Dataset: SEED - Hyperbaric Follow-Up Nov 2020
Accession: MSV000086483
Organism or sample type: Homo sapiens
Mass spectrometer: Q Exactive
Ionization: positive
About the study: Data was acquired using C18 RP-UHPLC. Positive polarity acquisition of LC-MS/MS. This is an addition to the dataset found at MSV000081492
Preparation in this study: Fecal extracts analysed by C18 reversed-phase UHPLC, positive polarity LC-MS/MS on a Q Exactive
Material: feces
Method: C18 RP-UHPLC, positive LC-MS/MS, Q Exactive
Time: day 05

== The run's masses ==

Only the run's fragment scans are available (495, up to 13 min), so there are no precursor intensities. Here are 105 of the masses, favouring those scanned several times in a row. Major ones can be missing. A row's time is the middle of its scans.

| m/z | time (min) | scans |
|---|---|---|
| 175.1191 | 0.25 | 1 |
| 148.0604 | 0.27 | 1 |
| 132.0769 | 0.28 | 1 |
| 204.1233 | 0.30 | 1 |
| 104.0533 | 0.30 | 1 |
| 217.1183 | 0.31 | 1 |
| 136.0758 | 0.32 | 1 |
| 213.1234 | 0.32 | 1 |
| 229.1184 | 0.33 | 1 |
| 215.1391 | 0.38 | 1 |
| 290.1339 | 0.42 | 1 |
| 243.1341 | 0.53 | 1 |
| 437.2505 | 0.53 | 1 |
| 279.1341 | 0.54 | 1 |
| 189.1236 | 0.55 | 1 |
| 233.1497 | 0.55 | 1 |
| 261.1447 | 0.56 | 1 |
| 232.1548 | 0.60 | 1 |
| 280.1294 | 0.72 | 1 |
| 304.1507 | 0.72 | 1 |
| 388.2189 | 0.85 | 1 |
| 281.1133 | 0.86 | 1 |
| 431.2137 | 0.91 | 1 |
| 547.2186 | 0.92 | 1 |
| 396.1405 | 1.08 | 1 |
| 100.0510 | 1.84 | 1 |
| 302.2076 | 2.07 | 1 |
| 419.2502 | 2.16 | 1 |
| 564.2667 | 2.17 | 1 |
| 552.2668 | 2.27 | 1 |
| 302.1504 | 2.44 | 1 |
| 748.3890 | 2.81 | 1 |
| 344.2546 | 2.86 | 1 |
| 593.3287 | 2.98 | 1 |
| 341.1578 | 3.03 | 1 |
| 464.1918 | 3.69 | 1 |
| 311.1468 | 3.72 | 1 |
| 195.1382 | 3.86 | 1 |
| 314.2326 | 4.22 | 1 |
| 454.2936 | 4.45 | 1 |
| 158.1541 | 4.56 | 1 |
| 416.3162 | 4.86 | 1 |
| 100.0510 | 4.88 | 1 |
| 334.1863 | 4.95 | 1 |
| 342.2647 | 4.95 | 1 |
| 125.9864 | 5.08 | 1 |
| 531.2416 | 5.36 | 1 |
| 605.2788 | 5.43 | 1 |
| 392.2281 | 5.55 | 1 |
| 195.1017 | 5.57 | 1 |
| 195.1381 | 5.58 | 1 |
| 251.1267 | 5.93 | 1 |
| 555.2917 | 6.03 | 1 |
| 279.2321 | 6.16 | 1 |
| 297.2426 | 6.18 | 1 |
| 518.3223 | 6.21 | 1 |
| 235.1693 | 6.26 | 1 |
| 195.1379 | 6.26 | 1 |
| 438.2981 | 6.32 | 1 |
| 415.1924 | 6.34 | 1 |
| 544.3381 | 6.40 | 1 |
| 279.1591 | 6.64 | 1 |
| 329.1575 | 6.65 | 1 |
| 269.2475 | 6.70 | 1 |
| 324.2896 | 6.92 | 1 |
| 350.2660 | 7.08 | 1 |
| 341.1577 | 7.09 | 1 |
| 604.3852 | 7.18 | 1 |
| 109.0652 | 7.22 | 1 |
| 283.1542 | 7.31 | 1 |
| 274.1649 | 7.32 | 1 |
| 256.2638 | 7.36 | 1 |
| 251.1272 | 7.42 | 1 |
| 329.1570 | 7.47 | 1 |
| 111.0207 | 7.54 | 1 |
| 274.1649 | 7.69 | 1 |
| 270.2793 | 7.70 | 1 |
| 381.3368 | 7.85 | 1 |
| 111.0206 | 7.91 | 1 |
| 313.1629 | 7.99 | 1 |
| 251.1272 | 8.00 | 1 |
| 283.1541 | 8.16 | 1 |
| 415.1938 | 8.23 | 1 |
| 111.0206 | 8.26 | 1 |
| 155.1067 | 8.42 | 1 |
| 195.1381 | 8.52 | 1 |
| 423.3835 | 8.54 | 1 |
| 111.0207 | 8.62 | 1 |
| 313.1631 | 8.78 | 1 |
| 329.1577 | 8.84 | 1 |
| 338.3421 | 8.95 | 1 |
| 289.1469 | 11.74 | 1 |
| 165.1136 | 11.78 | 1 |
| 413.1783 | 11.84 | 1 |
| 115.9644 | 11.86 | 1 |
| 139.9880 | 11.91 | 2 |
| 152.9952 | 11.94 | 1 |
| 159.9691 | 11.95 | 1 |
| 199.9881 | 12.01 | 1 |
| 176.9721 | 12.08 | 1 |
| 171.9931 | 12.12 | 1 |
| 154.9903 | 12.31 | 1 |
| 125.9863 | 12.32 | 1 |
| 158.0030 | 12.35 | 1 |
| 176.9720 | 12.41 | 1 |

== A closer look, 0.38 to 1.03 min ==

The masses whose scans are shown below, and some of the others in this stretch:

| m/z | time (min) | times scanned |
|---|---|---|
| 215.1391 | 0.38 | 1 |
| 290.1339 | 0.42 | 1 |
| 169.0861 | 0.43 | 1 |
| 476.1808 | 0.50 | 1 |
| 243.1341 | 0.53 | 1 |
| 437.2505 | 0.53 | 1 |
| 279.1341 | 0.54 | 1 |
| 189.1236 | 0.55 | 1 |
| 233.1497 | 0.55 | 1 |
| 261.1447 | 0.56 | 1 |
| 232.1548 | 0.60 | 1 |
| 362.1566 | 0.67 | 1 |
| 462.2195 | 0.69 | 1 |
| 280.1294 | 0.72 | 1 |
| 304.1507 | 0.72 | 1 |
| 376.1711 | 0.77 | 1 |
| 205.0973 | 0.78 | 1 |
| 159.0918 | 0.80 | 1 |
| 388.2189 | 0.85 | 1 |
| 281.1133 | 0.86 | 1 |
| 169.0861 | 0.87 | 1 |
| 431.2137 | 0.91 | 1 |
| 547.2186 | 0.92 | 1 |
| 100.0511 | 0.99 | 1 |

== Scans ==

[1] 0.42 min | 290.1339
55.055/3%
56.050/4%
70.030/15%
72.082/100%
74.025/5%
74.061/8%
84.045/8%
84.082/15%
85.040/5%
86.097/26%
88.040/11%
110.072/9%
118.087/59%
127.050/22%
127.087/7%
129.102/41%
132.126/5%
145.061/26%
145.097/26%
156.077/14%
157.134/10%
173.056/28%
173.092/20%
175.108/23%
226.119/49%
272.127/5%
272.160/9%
C11H20N3O6+; most likely C11H19N3O6 as [M+H]+. No structure assigned. (p = 0.96).
Candidates for C11H19N3O6 [M+H]+, with the chance of each: Asp-Gly-Val, CC(C)C(NC(=O)CNC(=O)C(N)CC(=O)O)C(=O)O (0.14); CC(C)C(NC(=O)CNC(=O)CC(N)C(=O)O)C(=O)O (in silico) (0.04); something else (0.82)
Fragment ions: 70.030 C3H4NO+; 72.082 C4H10N+; 74.025 C2H4NO2+; 74.061 C3H8NO+; 84.045 C4H6NO+; 84.082 C5H10N+; 85.040 C3H5N2O+; 86.097 C5H12N+; 88.040 C3H6NO2+; 110.072 C5H8N3+; 118.087 C5H12NO2+; 127.050 C5H7N2O2+; 127.087 C6H11N2O+; 129.102 C6H13N2O+; 145.061 C5H9N2O3+; 145.097 C6H13N2O2+; 156.077 C6H10N3O2+; 157.134 C8H17N2O+; 173.056 C6H9N2O4+; 173.092 C7H13N2O3+; 175.108 C7H15N2O3+; 226.119 C10H16N3O3+ loss of CH2O2 + H2O

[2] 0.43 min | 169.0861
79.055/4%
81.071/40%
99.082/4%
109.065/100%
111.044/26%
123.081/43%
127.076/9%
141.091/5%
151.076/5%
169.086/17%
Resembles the [M+H-H2O]+ spectrum of Vanylglycol (COc1cc(C(O)CO)ccc1O, m/z 167.0703); the precursor differs by +H2. (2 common, 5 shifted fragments) Ion formula C9H13O3+. The formula is firmer than the structure.
Fragment ions: 79.055 C6H7+ loss of C3H6O3; 81.071 C6H9+ loss of C3H4O3; 109.065 C7H9O+ loss of C2H4O2; 111.044 C6H7O2+ loss of C3H6O; 127.076 C7H11O2+ loss of C2H2O; 151.076 C9H11O2+ loss of H2O; 169.086 C9H13O3+ precursor

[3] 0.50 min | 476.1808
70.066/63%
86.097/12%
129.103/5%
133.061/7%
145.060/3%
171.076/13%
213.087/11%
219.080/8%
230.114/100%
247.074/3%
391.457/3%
C18H30N5O8S+; most likely C18H29N5O8S as [M+H]+. No structure assigned. (p = 0.98). Class: Carboxylic acids and derivatives.
Candidates for C18H29N5O8S [M+H]+, with the chance of each: CSCCC(NC(=O)C(N)CC(=O)O)C(=O)N1CCCC1C(=O)NC(CC(N)=O)C(=O)O (in silico) (0.22); something else (0.78)
Fragment ions: 70.066 C4H8N+; 86.097 C5H12N+; 129.103 C6H13N2O+; 133.061 C4H9N2O3+; 171.076 C7H11N2O3+; 213.087 C9H13N2O4+; 230.114 C9H16N3O4+

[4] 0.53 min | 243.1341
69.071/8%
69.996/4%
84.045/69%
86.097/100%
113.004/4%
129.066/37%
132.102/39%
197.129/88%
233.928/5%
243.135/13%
Composition C11H19N2O4+; not identified further. (p = 1.00). Class: Carboxylic acids and derivatives.
Fragment ions: 69.071 C5H9+; 84.045 C4H6NO+; 86.097 C5H12N+; 129.066 C5H9N2O2+; 132.102 C6H14NO2+; 197.129 C10H17N2O2+ loss of CH2O2; 243.135 C11H19N2O4+ precursor

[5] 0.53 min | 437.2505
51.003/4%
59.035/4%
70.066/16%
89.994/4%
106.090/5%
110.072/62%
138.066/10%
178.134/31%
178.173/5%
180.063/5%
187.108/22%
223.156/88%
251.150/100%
C20H33N6O5+; most likely C20H32N6O5 as [M+H]+. No structure assigned. (p = 0.96). Class: Polypeptides.
Candidates for C20H32N6O5 [M+H]+, with the chance of each: CCC(C)C(NC(=O)C(N)Cc1cnc[nH]1)C(=O)N1CCCC1C(=O)NC(C)C(=O)O (in silico) (0.09); CC(C)CC(NC(=O)C(N)Cc1cnc[nH]1)C(=O)N1CCCC1C(=O)NC(C)C(=O)O (in silico) (0.04); something else (0.87)
Fragment ions: 70.066 C4H8N+; 110.072 C5H8N3+; 138.066 C6H8N3O+; 178.134 C10H16N3+; 180.063 C4H10N3O5+; 187.108 C8H15N2O3+; 251.150 C12H19N4O2+

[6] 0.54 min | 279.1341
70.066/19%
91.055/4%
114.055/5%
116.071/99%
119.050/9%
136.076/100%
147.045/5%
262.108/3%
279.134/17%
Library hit: tyrosyl-proline; C14H18N2O4; [M+H]+; O=C(C(N)Cc1ccc(O)cc1)N1CCCC1C(=O)O. Class: Organic acids and derivatives > Carboxylic acids and derivatives.
Fragment ions: 70.066 C4H8N+ pyrrolinium (proline/pyrrolidine immonium); 91.055 C7H7+ benzyl/tropylium; 114.055 C5H8NO2+ (piece *N1CCCC1C(=O)O); 116.071 C5H10NO2+ (piece *N1CCCC1C(=O)O); 119.050 C8H7O+; 136.076 C8H10NO+ tyrosine immonium; 147.045 C9H7O2+; 262.108 C14H16NO4+ loss of NH3; 279.134 C14H19N2O4+ precursor

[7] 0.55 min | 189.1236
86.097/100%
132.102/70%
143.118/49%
C8H17N2O3+; most likely C8H16N2O3 as [M+H]+. No structure assigned. (p = 0.98). Class: Carboxylic acids and derivatives.
Candidates for C8H16N2O3 [M+H]+, with the chance of each: Gly-Ile, CCC(C)C(NC(=O)CN)C(=O)O (0.16); Gly-Leu, CC(C)CC(NC(=O)CN)C(=O)O (0.12); something else (0.72)
Fragment ions: 86.097 C5H12N+; 132.102 C6H14NO2+ loss of C2H3NO; 143.118 C7H15N2O+ loss of CH2O2

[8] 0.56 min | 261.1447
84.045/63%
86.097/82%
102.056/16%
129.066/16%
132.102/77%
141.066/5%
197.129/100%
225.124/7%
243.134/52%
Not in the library, but it fragments like PyroglutamylIsoleucine (CCC(C)C(NC(=O)C1CCC(=O)N1)C(=O)O) offset by +18.0106 = +H2O. 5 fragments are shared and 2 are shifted. That gives C11H21N2O5+. The formula is firmer than the structure.
Fragment ions: 86.097 C5H12N+; 129.066 C5H9N2O2+; 132.102 C6H14NO2+; 141.066 C6H9N2O2+; 197.129 C10H17N2O2+ loss of CH2O2 + H2O; 225.124 C11H17N2O3+ loss of 2 H2O; 243.134 C11H19N2O4+ loss of H2O

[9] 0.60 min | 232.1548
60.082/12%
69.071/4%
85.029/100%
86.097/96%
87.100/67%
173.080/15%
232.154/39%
acylcarnitine; CAR 4:0; C11H21NO4; [M+H]+.
Fragment ions: 60.082 C3H10N+; 85.029 C4H5O2+; 86.097 C5H12N+; 173.080 C8H13O4+ loss of C3H9N; 232.154 C11H22NO4+ precursor

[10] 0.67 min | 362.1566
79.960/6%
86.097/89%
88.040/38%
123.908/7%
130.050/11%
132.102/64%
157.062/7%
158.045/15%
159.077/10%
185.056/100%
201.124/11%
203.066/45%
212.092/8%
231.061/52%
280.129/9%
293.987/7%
C14H24N3O8+; most likely C14H23N3O8 as [M+H]+. No structure assigned. (p = 0.99). Class: Polypeptides.
Candidates for C14H23N3O8 [M+H]+, with the chance of each: Asp-Asp-Leu, CC(C)CC(NC(=O)C(CC(=O)O)NC(=O)C(N)CC(=O)O)C(=O)O (0.14); Asp-Asp-Ile, CCC(C)C(NC(=O)C(CC(=O)O)NC(=O)C(N)CC(=O)O)C(=O)O (0.13); something else (0.73)
Fragment ions: 86.097 C5H12N+; 88.040 C3H6NO2+; 130.050 C5H8NO3+; 132.102 C6H14NO2+; 157.062 C6H9N2O3+; 158.045 C6H8NO4+; 159.077 C6H11N2O3+; 185.056 C7H9N2O4+; 201.124 C9H17N2O3+; 203.066 C7H11N2O5+; 212.092 C10H14NO4+; 231.061 C8H11N2O6+; 280.129 C13H18N3O4+

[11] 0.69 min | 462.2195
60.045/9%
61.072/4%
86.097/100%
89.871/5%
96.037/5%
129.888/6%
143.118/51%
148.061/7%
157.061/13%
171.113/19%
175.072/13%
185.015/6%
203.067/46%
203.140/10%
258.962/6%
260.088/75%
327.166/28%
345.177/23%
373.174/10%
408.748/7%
C18H32N5O9+; most likely C18H31N5O9 as [M+H]+. No structure assigned. (p = 0.98). Class: Polypeptides.
Fragment ions: 60.045 C2H6NO+; 86.097 C5H12N+; 143.118 C7H15N2O+; 148.061 C5H10NO4+; 157.061 C6H9N2O3+; 171.113 C8H15N2O2+; 175.072 C6H11N2O4+; 203.067 C7H11N2O5+; 203.140 C9H19N2O3+; 260.088 C9H14N3O6+; 327.166 C13H27O9+; 373.174 C15H25N4O7+ loss of C3H7NO2

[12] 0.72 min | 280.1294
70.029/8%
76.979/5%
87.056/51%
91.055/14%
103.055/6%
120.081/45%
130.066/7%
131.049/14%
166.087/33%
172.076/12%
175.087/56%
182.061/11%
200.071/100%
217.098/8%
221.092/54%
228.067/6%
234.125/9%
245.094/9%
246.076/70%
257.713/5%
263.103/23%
Putatively asparaginyl-phenylalanine (C13H17N3O4, [M+H]+): NC(=O)CC(N)C(=O)NC(Cc1ccccc1)C(=O)O. Compound class: Carboxylic acids and derivatives.
Fragment ions: 87.056 C3H7N2O+; 91.055 C7H7+ benzyl/tropylium; 103.055 C8H7+; 120.081 C8H10N+ phenylalanine immonium; 130.066 C9H8N+; 131.049 C9H7O+; 166.087 C9H12NO2+ (piece *NC(Cc1ccccc1)C(=O)O); 172.076 C11H10NO+; 175.087 C10H11N2O+; 182.061 C12H8NO+; 200.071 C12H10NO2+; 217.098 C12H13N2O2+ loss of CH5NO2; 221.092 C11H13N2O3+ (piece *C(N)C(=O)NC(Cc1ccccc1)C(=O)O); 234.125 C12H16N3O2+ loss of CH2O2; 245.094 C13H13N2O3+ loss of H2O + NH3; 263.103 C13H15N2O4+ loss of NH3

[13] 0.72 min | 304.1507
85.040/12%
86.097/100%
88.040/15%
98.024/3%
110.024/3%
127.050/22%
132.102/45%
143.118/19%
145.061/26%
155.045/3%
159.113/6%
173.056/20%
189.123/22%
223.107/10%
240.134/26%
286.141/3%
C12H22N3O6+; most likely C12H21N3O6 as [M+H]+. No structure assigned. (p = 0.98). Class: Polypeptides.
Candidates for C12H21N3O6 [M+H]+, with the chance of each: Asp-Gly-Leu, CC(C)CC(NC(=O)CNC(=O)C(N)CC(=O)O)C(=O)O (0.16); Asp-Gly-Ile, CCC(C)C(NC(=O)CNC(=O)C(N)CC(=O)O)C(=O)O (0.09); something else (0.75)
Fragment ions: 85.040 C3H5N2O+; 86.097 C5H12N+; 88.040 C3H6NO2+; 127.050 C5H7N2O2+; 132.102 C6H14NO2+; 143.118 C7H15N2O+; 145.061 C5H9N2O3+; 159.113 C7H15N2O2+; 173.056 C6H9N2O4+; 189.123 C8H17N2O3+; 240.134 C11H18N3O3+ loss of CH2O2 + H2O

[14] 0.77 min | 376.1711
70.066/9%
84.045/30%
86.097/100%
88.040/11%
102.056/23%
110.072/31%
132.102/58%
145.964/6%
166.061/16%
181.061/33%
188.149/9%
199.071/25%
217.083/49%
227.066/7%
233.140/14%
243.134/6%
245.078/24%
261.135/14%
C15H26N3O8+; most likely C15H25N3O8 as [M+H]+. No structure assigned. (p = 0.95). Class: Polypeptides.
Candidates for C15H25N3O8 [M+H]+, with the chance of each: Asp-Glu-Leu, CC(C)CC(NC(=O)C(CCC(=O)O)NC(=O)C(N)CC(=O)O)C(=O)O (0.10); Asp-Glu-Ile, CCC(C)C(NC(=O)C(CCC(=O)O)NC(=O)C(N)CC(=O)O)C(=O)O (0.07); Glu-Asp-Ile, CCC(C)C(NC(=O)C(CC(=O)O)NC(=O)C(N)CCC(=O)O)C(=O)O (0.04); something else (0.79)
Fragment ions: 70.066 C4H8N+; 84.045 C4H6NO+; 86.097 C5H12N+; 88.040 C3H6NO2+; 102.056 C4H8NO2+; 110.072 C5H8N3+; 132.102 C6H14NO2+; 166.061 C7H8N3O2+; 181.061 C8H9N2O3+; 217.083 C8H13N2O5+; 245.078 C9H13N2O6+; 261.135 C12H21O6+

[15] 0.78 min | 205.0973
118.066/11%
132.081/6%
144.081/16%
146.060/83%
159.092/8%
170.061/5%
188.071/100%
Tryptophan, C11H12N2O2, [M+H]+, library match (level 2). SMILES NC(Cc1c[nH]c2ccccc12)C(=O)O Could also be O=C(O)CNCc1c[nH]c2ccccc12. Belongs to Organoheterocyclic compounds / Indoles and derivatives.
Fragment ions: 118.066 C8H8N+ loss of C3H5NO2; 132.081 C9H10N+ loss of C2H3NO2; 144.081 C10H10N+ loss of CH3NO2; 146.060 C9H8NO+ loss of C2H5NO; 159.092 C10H11N2+ loss of CH2O2; 170.061 C11H8NO+ loss of H2O + NH3; 188.071 C11H10NO2+ loss of NH3

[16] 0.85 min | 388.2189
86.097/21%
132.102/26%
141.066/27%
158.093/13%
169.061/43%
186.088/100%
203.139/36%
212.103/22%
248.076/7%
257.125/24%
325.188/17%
C16H30N5O6+; most likely C16H29N5O6 as [M+H]+. No structure assigned. (p = 0.97).
Fragment ions: 86.097 C5H12N+; 132.102 C6H14NO2+; 141.066 C6H9N2O2+; 158.093 C6H12N3O2+; 169.061 C7H9N2O3+; 186.088 C7H12N3O3+; 203.139 C9H19N2O3+; 212.103 C9H14N3O3+; 257.125 C10H17N4O4+; 325.188 C15H25N4O4+ loss of CH5NO2

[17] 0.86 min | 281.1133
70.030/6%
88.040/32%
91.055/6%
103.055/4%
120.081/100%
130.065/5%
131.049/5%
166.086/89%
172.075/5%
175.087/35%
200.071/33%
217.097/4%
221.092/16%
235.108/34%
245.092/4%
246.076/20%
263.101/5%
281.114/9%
Asp-Phe, C13H16N2O5, [M+H]+, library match (level 2). SMILES NC(CC(=O)O)C(O)=NC(Cc1ccccc1)C(=O)O. Compound class: Organic acids and derivatives / Carboxylic acids and derivatives.
Fragment ions: 70.030 C3H4NO+; 88.040 C3H6NO2+; 91.055 C7H7+ benzyl/tropylium; 120.081 C8H10N+ phenylalanine immonium; 130.065 C9H8N+; 131.049 C9H7O+; 166.086 C9H12NO2+; 175.087 C10H11N2O+; 200.071 C12H10NO2+; 217.097 C12H13N2O2+ loss of CH2O2 + H2O; 221.092 C11H13N2O3+ (piece *C(N)C(O)=NC(Cc1ccccc1)C(=O)O); 235.108 C12H15N2O3+ loss of CH2O2; 245.092 C13H13N2O3+ loss of 2 H2O; 281.114 C13H17N2O5+ precursor

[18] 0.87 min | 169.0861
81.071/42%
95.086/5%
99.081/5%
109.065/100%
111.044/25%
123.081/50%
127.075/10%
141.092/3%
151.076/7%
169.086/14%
C9H13O3+; most likely C9H12O3 as [M+H]+. No structure assigned. (p = 0.83).
Candidates for C9H12O3 [M+H]+, with the chance of each: 3-methyl-2-(3-oxobutyl)-2H-furan-5-one, CC(=O)CCC1OC(=O)C=C1C (0.27); 3,5-dimethyl-5-(2-oxopropyl)furan-2-one, CC(=O)CC1(C)C=C(C)C(=O)O1 (0.14); CC(=O)CCC1=C(C)COC1=O (in silico) (0.05); something else (0.54)
Fragment ions: 81.071 C6H9+ loss of C3H4O3; 95.086 C7H11+ loss of C2H2O3; 99.081 C6H11O+ loss of C3H2O2; 109.065 C7H9O+ loss of C2H4O2; 111.044 C6H7O2+ loss of C3H6O; 127.075 C7H11O2+ loss of C2H2O; 151.076 C9H11O2+ loss of H2O; 169.086 C9H13O3+ precursor

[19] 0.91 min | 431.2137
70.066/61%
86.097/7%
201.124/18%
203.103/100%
C18H31N4O8+; most likely C18H30N4O8 as [M+H]+. No structure assigned. (p = 1.00). Class: Polypeptides.
Candidates for C18H30N4O8 [M+H]+, with the chance of each: CCC(C)C(NC(=O)C(N)CC(=O)O)C(=O)N1CCCC1C(=O)NC(CO)C(=O)O (in silico) (0.11); CC(C)CC(NC(=O)C(N)CC(=O)O)C(=O)N1CCCC1C(=O)NC(CO)C(=O)O (in silico) (0.06); something else (0.83)
Fragment ions: 70.066 C4H8N+; 86.097 C5H12N+; 201.124 C9H17N2O3+; 203.103 C8H15N2O4+

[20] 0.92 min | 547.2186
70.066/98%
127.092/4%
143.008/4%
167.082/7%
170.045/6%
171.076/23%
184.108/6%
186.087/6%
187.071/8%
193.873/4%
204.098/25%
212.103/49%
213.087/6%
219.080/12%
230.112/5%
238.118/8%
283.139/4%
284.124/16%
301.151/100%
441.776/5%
C21H35N6O9S+; most likely C21H34N6O9S as [M+H]+. No structure assigned. (p = 0.91). Class: Polypeptides.
Candidates for C21H34N6O9S [M+H]+, with the chance of each: CSCCC(NC(=O)C(N)CC(=O)O)C(=O)N1CCCC1C(=O)NC(CC(N)=O)C(=O)NC(C)C(=O)O (in silico) (0.14); CSCCC(N)C(=O)NC(CC(=O)O)C(=O)N1CCCC1C(=O)NC(CC(N)=O)C(=O)NC(C)C(=O)O (in silico) (0.03); something else (0.83)
Fragment ions: 70.066 C4H8N+; 167.082 C8H11N2O2+; 170.045 C7H8NO4+; 171.076 C7H11N2O3+; 184.108 C8H14N3O2+; 186.087 C7H12N3O3+; 187.071 C7H11N2O4+; 204.098 C7H14N3O4+; 212.103 C9H14N3O3+; 213.087 C9H13N2O4+; 283.139 C11H23O8+; 284.124 C12H18N3O5+; 301.151 C11H25O9+

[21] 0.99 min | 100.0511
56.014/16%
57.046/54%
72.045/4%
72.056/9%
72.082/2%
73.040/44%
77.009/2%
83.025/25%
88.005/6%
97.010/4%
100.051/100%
C3H6N3O+; most likely C3H5N3O as [M+H]+. No structure assigned. (p = 0.92).
Fragment ions: 56.014 C2H2NO+ loss of CH4N2; 57.046 C2H5N2+ loss of HNCO; 73.040 C2H5N2O+ loss of HCN; 83.025 C3H3N2O+ loss of NH3; 100.051 C3H6N3O+ precursor

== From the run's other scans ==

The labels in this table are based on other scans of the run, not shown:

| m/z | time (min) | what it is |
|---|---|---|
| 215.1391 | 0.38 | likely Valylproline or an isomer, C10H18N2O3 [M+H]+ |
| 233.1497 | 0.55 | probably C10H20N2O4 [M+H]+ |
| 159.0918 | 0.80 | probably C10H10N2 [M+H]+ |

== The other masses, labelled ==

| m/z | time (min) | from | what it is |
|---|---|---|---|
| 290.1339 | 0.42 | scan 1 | probably C11H19N3O6 [M+H]+ |
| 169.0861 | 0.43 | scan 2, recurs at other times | C9H13O3+ (perhaps background, or a peak's tail) |
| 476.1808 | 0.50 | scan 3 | probably C18H29N5O8S [M+H]+ |
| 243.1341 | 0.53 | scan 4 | C11H19N2O4+ |
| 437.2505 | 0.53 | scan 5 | probably C20H32N6O5 [M+H]+ |
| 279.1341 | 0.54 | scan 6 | putatively tyrosyl-proline, C14H18N2O4 [M+H]+ |
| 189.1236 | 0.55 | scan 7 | probably C8H16N2O3 [M+H]+ |
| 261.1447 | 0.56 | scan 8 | C11H21N2O5+ |
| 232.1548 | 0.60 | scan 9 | CAR 4:0, C11H21NO4 [M+H]+ |
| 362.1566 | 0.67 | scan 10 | probably C14H23N3O8 [M+H]+ |
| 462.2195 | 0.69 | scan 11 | probably C18H31N5O9 [M+H]+ |
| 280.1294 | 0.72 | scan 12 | putatively asparaginyl-phenylalanine, C13H17N3O4 [M+H]+ |
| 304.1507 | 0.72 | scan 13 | probably C12H21N3O6 [M+H]+ |
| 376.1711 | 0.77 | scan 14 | probably C15H25N3O8 [M+H]+ |
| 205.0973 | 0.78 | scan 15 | putatively Tryptophan or an isomer, C11H12N2O2 [M+H]+ |
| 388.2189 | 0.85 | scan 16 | probably C16H29N5O6 [M+H]+ |
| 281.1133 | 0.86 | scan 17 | putatively Asp-Phe, C13H16N2O5 [M+H]+ |
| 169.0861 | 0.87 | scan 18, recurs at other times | probably C9H12O3 [M+H]+ (perhaps background, or a peak's tail) |
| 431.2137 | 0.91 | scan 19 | probably C18H30N4O8 [M+H]+ |
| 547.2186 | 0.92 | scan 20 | probably C21H34N6O9S [M+H]+ |
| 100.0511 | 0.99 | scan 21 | probably C3H5N3O [M+H]+ |